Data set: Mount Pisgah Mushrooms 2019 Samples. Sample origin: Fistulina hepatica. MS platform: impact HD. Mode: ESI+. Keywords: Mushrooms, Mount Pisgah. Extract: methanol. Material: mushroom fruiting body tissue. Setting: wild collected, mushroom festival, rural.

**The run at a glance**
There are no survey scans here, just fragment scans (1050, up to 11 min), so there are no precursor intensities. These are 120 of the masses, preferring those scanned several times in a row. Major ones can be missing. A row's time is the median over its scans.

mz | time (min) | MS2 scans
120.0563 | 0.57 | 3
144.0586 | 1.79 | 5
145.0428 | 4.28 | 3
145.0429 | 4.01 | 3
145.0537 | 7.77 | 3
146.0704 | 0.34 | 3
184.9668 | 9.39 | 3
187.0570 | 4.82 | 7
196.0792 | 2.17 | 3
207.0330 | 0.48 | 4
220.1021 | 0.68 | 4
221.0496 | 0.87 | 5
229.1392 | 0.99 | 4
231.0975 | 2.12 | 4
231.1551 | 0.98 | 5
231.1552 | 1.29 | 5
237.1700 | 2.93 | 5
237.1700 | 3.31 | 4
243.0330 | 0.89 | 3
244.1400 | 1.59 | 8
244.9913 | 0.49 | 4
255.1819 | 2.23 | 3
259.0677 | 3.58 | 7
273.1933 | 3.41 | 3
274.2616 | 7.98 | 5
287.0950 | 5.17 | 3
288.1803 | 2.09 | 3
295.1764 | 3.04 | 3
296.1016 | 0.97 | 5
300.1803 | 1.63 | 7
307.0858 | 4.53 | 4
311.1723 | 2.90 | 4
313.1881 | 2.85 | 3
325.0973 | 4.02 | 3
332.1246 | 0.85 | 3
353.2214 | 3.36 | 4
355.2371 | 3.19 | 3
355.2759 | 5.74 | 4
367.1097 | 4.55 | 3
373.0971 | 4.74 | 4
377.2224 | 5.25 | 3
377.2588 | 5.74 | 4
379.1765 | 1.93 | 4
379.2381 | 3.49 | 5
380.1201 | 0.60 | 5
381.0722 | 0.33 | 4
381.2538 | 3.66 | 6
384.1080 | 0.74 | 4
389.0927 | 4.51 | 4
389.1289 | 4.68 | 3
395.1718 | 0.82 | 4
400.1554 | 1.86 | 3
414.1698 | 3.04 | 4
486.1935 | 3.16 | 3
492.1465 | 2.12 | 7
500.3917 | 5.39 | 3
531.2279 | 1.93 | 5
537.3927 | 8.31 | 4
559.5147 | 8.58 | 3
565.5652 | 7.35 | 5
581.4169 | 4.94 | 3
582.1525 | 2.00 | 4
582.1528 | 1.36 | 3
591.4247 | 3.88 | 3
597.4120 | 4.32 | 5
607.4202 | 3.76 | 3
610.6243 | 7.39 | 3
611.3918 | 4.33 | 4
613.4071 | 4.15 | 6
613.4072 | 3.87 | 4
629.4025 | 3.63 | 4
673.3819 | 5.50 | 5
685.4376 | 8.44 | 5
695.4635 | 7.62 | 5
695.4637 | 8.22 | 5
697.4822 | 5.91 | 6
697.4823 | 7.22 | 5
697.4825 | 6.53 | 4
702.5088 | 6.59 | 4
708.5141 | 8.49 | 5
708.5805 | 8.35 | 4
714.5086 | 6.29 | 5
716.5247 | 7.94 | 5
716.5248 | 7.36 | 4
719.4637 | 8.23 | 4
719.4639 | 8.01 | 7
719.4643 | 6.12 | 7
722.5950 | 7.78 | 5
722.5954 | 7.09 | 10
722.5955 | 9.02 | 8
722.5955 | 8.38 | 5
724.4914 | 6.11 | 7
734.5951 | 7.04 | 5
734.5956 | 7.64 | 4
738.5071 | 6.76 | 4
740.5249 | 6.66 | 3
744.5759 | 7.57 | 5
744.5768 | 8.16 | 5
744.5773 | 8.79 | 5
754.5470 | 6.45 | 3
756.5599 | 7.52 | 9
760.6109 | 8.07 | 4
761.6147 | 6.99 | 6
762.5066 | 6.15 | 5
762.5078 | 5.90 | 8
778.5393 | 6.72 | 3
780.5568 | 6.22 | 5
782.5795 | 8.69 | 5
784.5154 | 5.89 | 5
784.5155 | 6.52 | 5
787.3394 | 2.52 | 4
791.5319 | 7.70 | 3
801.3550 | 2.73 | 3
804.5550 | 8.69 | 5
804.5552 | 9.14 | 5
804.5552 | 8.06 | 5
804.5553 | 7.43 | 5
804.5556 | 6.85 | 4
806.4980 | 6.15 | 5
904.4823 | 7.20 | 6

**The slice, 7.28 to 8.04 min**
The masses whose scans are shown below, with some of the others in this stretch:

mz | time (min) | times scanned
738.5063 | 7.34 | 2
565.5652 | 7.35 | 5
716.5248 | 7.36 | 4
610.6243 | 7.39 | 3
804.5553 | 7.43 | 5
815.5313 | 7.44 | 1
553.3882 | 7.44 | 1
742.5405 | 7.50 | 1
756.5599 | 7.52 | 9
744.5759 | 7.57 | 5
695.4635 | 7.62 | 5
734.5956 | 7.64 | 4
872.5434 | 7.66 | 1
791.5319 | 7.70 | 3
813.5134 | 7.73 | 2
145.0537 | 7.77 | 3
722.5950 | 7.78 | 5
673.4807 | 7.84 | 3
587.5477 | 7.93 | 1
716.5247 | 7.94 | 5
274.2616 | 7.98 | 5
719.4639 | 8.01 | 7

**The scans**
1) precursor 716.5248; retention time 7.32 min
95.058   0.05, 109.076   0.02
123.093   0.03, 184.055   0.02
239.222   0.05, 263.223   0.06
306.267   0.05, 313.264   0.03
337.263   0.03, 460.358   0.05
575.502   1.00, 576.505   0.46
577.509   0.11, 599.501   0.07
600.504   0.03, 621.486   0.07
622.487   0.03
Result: [M+H]+ of PE 34:2, C39H74NO8P (rule-based lipid annotation).
Fragment ions: 621.486: C34H70O7P+ loss of C5H5NO; 575.502: C37H67O4+

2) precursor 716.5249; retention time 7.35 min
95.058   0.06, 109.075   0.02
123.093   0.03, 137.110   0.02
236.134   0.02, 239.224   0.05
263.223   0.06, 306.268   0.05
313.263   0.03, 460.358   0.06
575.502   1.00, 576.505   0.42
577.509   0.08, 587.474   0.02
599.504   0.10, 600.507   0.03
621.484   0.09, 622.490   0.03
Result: Lipid: PE 34:2 (C39H74NO8P, [M+H]+).
Fragment ions: 621.484: C34H70O7P+ loss of C5H5NO; 575.502: C37H67O4+; 263.223: C14H31O4+

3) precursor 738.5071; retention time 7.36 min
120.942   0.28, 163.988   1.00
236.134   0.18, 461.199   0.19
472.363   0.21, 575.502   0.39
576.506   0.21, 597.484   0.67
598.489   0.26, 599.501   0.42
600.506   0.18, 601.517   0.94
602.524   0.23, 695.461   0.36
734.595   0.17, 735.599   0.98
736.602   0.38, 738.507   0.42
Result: Appears at about the same time as scan 1, and together they fit one molecule, C39H74NO8P, as [M+H]+ there and [M+Na]+ here. Without that clue: Best ion formula, uncertain: C41H73NO8P+. A better scan would help confirm this.

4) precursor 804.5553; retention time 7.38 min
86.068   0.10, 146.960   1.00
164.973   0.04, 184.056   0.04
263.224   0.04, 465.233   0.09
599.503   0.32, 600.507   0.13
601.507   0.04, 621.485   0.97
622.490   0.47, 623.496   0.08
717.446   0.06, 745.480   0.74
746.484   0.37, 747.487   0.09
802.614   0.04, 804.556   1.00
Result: A weak lead: PC 36:4, C44H80NO8P, [M+Na]+. A better scan would help confirm this. (p = 0.57).
Fragment ions: 804.556: C44H80NNaO8P+ precursor; 745.480: C41H71NaO8P+ loss of C3H9N; 717.446: C39H67NaO8P+ loss of C5H13N

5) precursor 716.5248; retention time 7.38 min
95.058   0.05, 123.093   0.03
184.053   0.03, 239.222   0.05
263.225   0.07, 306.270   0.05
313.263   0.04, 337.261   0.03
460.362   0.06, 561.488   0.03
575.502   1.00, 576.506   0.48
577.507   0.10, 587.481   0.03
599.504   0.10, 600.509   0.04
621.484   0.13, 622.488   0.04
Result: Level 3: PE 34:2 | C39H74NO8P | [M+H]+.
Fragment ions: 621.484: C34H70O7P+ loss of C5H5NO; 575.502: C37H67O4+

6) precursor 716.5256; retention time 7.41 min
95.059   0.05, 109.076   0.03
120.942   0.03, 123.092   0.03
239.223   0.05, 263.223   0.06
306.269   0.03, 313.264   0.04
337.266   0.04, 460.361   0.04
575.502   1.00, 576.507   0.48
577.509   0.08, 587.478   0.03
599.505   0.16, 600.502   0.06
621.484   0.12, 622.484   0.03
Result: Lipid: PE 34:2 (C39H74NO8P, [M+H]+).
Fragment ions: 621.484: C34H70O7P+ loss of C5H5NO; 575.502: C37H67O4+

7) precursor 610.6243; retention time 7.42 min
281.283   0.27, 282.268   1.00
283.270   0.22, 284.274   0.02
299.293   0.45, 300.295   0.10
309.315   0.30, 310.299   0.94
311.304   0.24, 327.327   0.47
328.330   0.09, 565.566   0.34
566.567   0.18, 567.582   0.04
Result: Losses from the precursor: C2H7N to 565.566. Ranked ion formulas (unconfirmed): C38H80N3O2+, score 0.32.

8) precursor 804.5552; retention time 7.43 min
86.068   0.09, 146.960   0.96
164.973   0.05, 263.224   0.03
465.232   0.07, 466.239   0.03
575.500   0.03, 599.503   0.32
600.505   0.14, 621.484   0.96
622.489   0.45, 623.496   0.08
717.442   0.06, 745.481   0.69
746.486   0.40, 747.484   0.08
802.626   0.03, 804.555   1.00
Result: A weak lead: PC 36:4, C44H80NO8P, [M+Na]+. A better scan would help confirm this. (p = 0.52).
Fragment ions: 804.555: C44H80NNaO8P+ precursor; 746.486: C41H72NaO8P+•; 745.481: C41H71NaO8P+ loss of C3H9N

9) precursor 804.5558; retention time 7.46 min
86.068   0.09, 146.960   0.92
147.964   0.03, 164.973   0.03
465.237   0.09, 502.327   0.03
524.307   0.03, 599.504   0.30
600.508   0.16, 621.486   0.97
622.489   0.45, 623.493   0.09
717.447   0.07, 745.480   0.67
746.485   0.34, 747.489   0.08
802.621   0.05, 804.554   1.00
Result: A weak lead: PC 36:4, C44H80NO8P, [M+Na]+. A better scan would help confirm this. (p = 0.51).
Fragment ions: 804.554: C44H80NNaO8P+ precursor; 746.485: C41H72NaO8P+•; 745.480: C41H71NaO8P+ loss of C3H9N; 717.447: C39H67NaO8P+ loss of C5H13N; 599.504: C39H67O4+; 465.237: C23H39NaO6P+

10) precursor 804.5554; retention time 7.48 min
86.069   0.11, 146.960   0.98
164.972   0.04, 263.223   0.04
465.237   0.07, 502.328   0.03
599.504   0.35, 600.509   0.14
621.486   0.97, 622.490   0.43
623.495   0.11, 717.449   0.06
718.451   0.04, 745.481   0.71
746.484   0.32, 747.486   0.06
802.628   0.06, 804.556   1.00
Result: A weak lead: PC 36:4, C44H80NO8P, [M+Na]+. A better scan would help confirm this. (p = 0.57).
Fragment ions: 804.556: C44H80NNaO8P+ precursor; 745.481: C41H71NaO8P+ loss of C3H9N; 717.449: C39H67NaO8P+ loss of C5H13N; 465.237: C23H39NaO6P+; 164.972: C5H3NaO3P+

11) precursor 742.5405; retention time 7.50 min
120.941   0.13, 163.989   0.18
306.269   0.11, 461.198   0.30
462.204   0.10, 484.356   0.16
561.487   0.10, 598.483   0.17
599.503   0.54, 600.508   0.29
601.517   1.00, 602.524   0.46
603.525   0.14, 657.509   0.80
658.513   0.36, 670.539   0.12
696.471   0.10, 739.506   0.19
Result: Lipid: PE 36:3 (C41H76NO8P, [M+H]+).
Fragment ions: 602.524: C35H73NO4P+; 601.517: C39H69O4+; 600.508: C39H68O4+•; 599.503: C39H67O4+; 561.487: C36H65O4+; 484.356: C27H51NO4P+

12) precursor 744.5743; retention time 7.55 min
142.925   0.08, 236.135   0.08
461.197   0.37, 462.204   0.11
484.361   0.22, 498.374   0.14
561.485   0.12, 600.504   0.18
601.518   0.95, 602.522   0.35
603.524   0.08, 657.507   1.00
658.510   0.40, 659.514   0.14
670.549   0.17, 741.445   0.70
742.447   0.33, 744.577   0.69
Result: Unknown.

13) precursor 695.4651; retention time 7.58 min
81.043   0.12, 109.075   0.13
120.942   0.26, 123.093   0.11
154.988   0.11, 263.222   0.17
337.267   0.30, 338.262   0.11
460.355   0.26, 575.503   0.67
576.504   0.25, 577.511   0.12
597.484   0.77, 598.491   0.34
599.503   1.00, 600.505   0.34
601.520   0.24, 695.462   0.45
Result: Probably PA 34:2, C37H69O8P, as [M+Na]+. A better scan would help confirm this. (p = 0.81).
Fragment ions: 695.462: C37H69NaO8P+ precursor; 599.503: C37H68NaO4+ loss of HO4P; 597.484: C37H66NaO4+ loss of H3PO4; 575.503: C35H68NaO4+; 460.355: C29H48O4+•; 263.222: C14H31O4+

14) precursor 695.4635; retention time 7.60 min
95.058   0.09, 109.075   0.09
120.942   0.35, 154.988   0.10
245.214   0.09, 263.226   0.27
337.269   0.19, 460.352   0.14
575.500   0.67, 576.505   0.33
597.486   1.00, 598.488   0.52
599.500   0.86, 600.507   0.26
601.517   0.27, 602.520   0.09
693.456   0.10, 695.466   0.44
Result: Probably PA 34:2, C37H69O8P, as [M+Na]+. A better scan would help confirm this. (p = 0.81).
Fragment ions: 695.466: C37H69NaO8P+ precursor; 599.500: C37H68NaO4+ loss of HO4P; 597.486: C37H66NaO4+ loss of H3PO4; 575.500: C35H68NaO4+; 154.988: C6H4O3P+

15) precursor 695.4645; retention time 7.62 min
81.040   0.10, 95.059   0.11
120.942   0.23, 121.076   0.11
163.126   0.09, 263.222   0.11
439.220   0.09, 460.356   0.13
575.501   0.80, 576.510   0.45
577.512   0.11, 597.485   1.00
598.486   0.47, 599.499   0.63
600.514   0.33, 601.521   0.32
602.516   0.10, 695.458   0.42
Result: Probably PA 34:2, C37H69O8P, as [M+Na]+. A better scan would help confirm this. (p = 0.81).
Fragment ions: 695.458: C37H69NaO8P+ precursor; 599.499: C37H68NaO4+ loss of HO4P; 597.485: C37H66NaO4+ loss of H3PO4; 575.501: C35H68NaO4+; 460.356: C29H48O4+•; 439.220: C21H37NaO6P+; 263.222: C14H31O4+

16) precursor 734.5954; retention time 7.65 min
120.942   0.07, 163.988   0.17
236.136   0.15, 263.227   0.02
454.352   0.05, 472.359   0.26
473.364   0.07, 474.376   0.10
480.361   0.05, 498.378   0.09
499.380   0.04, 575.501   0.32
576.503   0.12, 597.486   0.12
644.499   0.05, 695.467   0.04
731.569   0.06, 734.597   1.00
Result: Unassigned.

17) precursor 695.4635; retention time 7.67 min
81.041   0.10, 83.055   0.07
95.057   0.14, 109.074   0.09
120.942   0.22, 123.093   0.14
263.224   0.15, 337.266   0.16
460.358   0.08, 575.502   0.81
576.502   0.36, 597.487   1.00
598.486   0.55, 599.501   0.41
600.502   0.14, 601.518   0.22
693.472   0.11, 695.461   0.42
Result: Probably PA 34:2, C37H69O8P, as [M+Na]+. (p = 0.89).
Fragment ions: 695.461: C37H69NaO8P+ precursor; 599.501: C37H68NaO4+ loss of HO4P; 597.487: C37H66NaO4+ loss of H3PO4; 575.502: C35H68NaO4+

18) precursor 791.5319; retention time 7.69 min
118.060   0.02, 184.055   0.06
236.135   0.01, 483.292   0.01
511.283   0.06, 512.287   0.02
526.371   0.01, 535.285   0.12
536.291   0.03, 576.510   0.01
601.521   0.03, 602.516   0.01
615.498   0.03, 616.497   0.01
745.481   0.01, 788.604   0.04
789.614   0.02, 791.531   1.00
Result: Best ion formula, uncertain: C45H75O11+. This ion alone may not settle the call.

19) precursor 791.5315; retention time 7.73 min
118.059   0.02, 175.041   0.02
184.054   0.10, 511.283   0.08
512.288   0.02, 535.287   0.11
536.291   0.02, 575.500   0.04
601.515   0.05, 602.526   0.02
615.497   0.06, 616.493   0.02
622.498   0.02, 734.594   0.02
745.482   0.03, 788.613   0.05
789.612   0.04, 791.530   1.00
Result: Best ion formula, uncertain: C45H75O11+. This ion alone may not settle the call.

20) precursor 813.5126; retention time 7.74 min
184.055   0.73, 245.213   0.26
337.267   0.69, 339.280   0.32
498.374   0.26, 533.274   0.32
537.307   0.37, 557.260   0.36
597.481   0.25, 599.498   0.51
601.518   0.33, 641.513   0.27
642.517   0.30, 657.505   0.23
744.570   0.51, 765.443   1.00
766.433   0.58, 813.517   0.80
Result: Best ion formula, uncertain: C45H74NaO11+. A better scan would help confirm this.

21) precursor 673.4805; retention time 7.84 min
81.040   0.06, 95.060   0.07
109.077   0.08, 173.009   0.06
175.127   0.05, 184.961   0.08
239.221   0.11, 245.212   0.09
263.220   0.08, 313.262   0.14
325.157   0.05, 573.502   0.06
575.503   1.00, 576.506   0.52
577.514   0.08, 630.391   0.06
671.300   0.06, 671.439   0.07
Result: Likely formula C37H69O8P ([M+H]+, ion C37H70O8P+). (p = 0.93). Likely class: Glycerophospholipids.
Fragment ions: 575.503: C37H67O4+ loss of H3PO4; 573.502: C34H70O4P+ loss of C3O4; 325.157: C17H26O4P+; 263.220: C14H31O4+; 245.212: C14H29O3+

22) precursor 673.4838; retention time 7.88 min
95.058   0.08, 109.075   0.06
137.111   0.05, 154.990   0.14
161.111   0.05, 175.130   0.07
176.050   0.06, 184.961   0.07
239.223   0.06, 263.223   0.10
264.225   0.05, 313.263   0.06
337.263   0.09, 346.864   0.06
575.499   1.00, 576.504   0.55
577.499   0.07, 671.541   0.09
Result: Best ion formula, uncertain: C37H70O8P+. A better scan would help confirm this.

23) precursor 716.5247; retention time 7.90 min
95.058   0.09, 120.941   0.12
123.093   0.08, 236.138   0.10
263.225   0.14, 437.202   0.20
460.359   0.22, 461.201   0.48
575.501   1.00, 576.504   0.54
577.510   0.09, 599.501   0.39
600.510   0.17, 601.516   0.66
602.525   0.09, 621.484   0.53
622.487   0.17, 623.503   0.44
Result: [M+H]+ of PE 34:2, C39H74NO8P (rule-based lipid annotation).
Fragment ions: 621.484: C34H70O7P+ loss of C5H5NO; 602.525: C35H73NO4P+; 600.510: C35H71NO4P+; 575.501: C37H67O4+; 263.225: C17H29NO+•

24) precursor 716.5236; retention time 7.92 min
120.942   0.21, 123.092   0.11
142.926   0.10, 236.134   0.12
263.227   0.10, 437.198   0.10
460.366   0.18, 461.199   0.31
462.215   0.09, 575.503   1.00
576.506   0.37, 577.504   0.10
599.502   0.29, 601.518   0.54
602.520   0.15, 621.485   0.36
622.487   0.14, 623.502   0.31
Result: PE 34:2, C39H74NO8P, [M+H]+; phosphatidylethanolamine by its class-specific fragments.
Fragment ions: 623.502: C34H72O7P+ loss of C5H3NO; 621.485: C34H70O7P+ loss of C5H5NO; 575.503: C37H67O4+

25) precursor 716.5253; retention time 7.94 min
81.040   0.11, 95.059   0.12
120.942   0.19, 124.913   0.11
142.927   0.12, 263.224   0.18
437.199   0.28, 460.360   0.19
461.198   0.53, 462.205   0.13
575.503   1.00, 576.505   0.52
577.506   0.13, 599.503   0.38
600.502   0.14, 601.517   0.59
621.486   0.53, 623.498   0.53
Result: phosphatidylethanolamine; PE 34:2; C39H74NO8P; [M+H]+.
Fragment ions: 623.498: C34H72O7P+ loss of C5H3NO; 621.486: C34H70O7P+ loss of C5H5NO; 575.503: C37H67O4+; 263.224: C17H29NO+•

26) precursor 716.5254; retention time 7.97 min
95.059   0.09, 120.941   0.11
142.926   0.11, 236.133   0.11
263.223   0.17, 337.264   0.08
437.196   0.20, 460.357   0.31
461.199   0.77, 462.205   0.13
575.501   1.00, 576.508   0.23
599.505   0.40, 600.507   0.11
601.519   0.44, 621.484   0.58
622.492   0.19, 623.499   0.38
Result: phosphatidylethanolamine; PE 34:2; C39H74NO8P; [M+H]+.
Fragment ions: 623.499: C34H72O7P+ loss of C5H3NO; 621.484: C34H70O7P+ loss of C5H5NO; 575.501: C37H67O4+; 460.357: C25H51NO4P+; 263.223: C17H29NO+•

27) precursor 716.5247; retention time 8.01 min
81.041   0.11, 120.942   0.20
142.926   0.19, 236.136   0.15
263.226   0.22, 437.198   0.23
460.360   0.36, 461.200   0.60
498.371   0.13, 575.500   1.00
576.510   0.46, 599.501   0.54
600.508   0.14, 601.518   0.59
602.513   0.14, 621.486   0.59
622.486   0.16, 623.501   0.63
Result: [M+H]+ of PE 34:2, C39H74NO8P (rule-based lipid annotation). Only the total of carbons and double bonds is known.
Fragment ions: 623.501: C34H72O7P+ loss of C5H3NO; 621.486: C34H70O7P+ loss of C5H5NO; 602.513: C38H68NO4+; 576.510: C33H71NO4P+; 575.500: C37H67O4+; 498.371: C28H53NO4P+; 263.226: C17H29NO+•

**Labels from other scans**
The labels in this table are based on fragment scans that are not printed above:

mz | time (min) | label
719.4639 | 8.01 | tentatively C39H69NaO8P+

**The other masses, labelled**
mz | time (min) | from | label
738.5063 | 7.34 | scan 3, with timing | tentatively C41H73NO8P+, though it may just be [M+Na]+ of the molecule that gives 716.5248 (PE 34:2)
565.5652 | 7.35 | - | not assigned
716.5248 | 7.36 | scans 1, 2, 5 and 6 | PE 34:2, C39H74NO8P [M+H]+
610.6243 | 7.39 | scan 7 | not assigned
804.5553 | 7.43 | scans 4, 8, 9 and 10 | tentatively PC 36:4, C44H80NO8P [M+Na]+
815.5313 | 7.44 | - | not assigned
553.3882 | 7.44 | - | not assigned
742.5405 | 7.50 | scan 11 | PE 36:3, C41H76NO8P [M+H]+
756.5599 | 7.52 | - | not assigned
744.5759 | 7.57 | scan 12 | not assigned
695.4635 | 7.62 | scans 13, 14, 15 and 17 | likely PA 34:2, C37H69O8P [M+Na]+
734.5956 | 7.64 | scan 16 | not assigned
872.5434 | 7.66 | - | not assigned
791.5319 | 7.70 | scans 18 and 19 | tentatively C45H75O11+
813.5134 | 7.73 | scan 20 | tentatively C45H74NaO11+
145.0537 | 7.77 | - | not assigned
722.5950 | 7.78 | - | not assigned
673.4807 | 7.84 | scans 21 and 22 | probably C37H69O8P [M+H]+
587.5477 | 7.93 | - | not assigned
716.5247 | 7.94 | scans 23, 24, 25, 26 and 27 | PE 34:2, C39H74NO8P [M+H]+
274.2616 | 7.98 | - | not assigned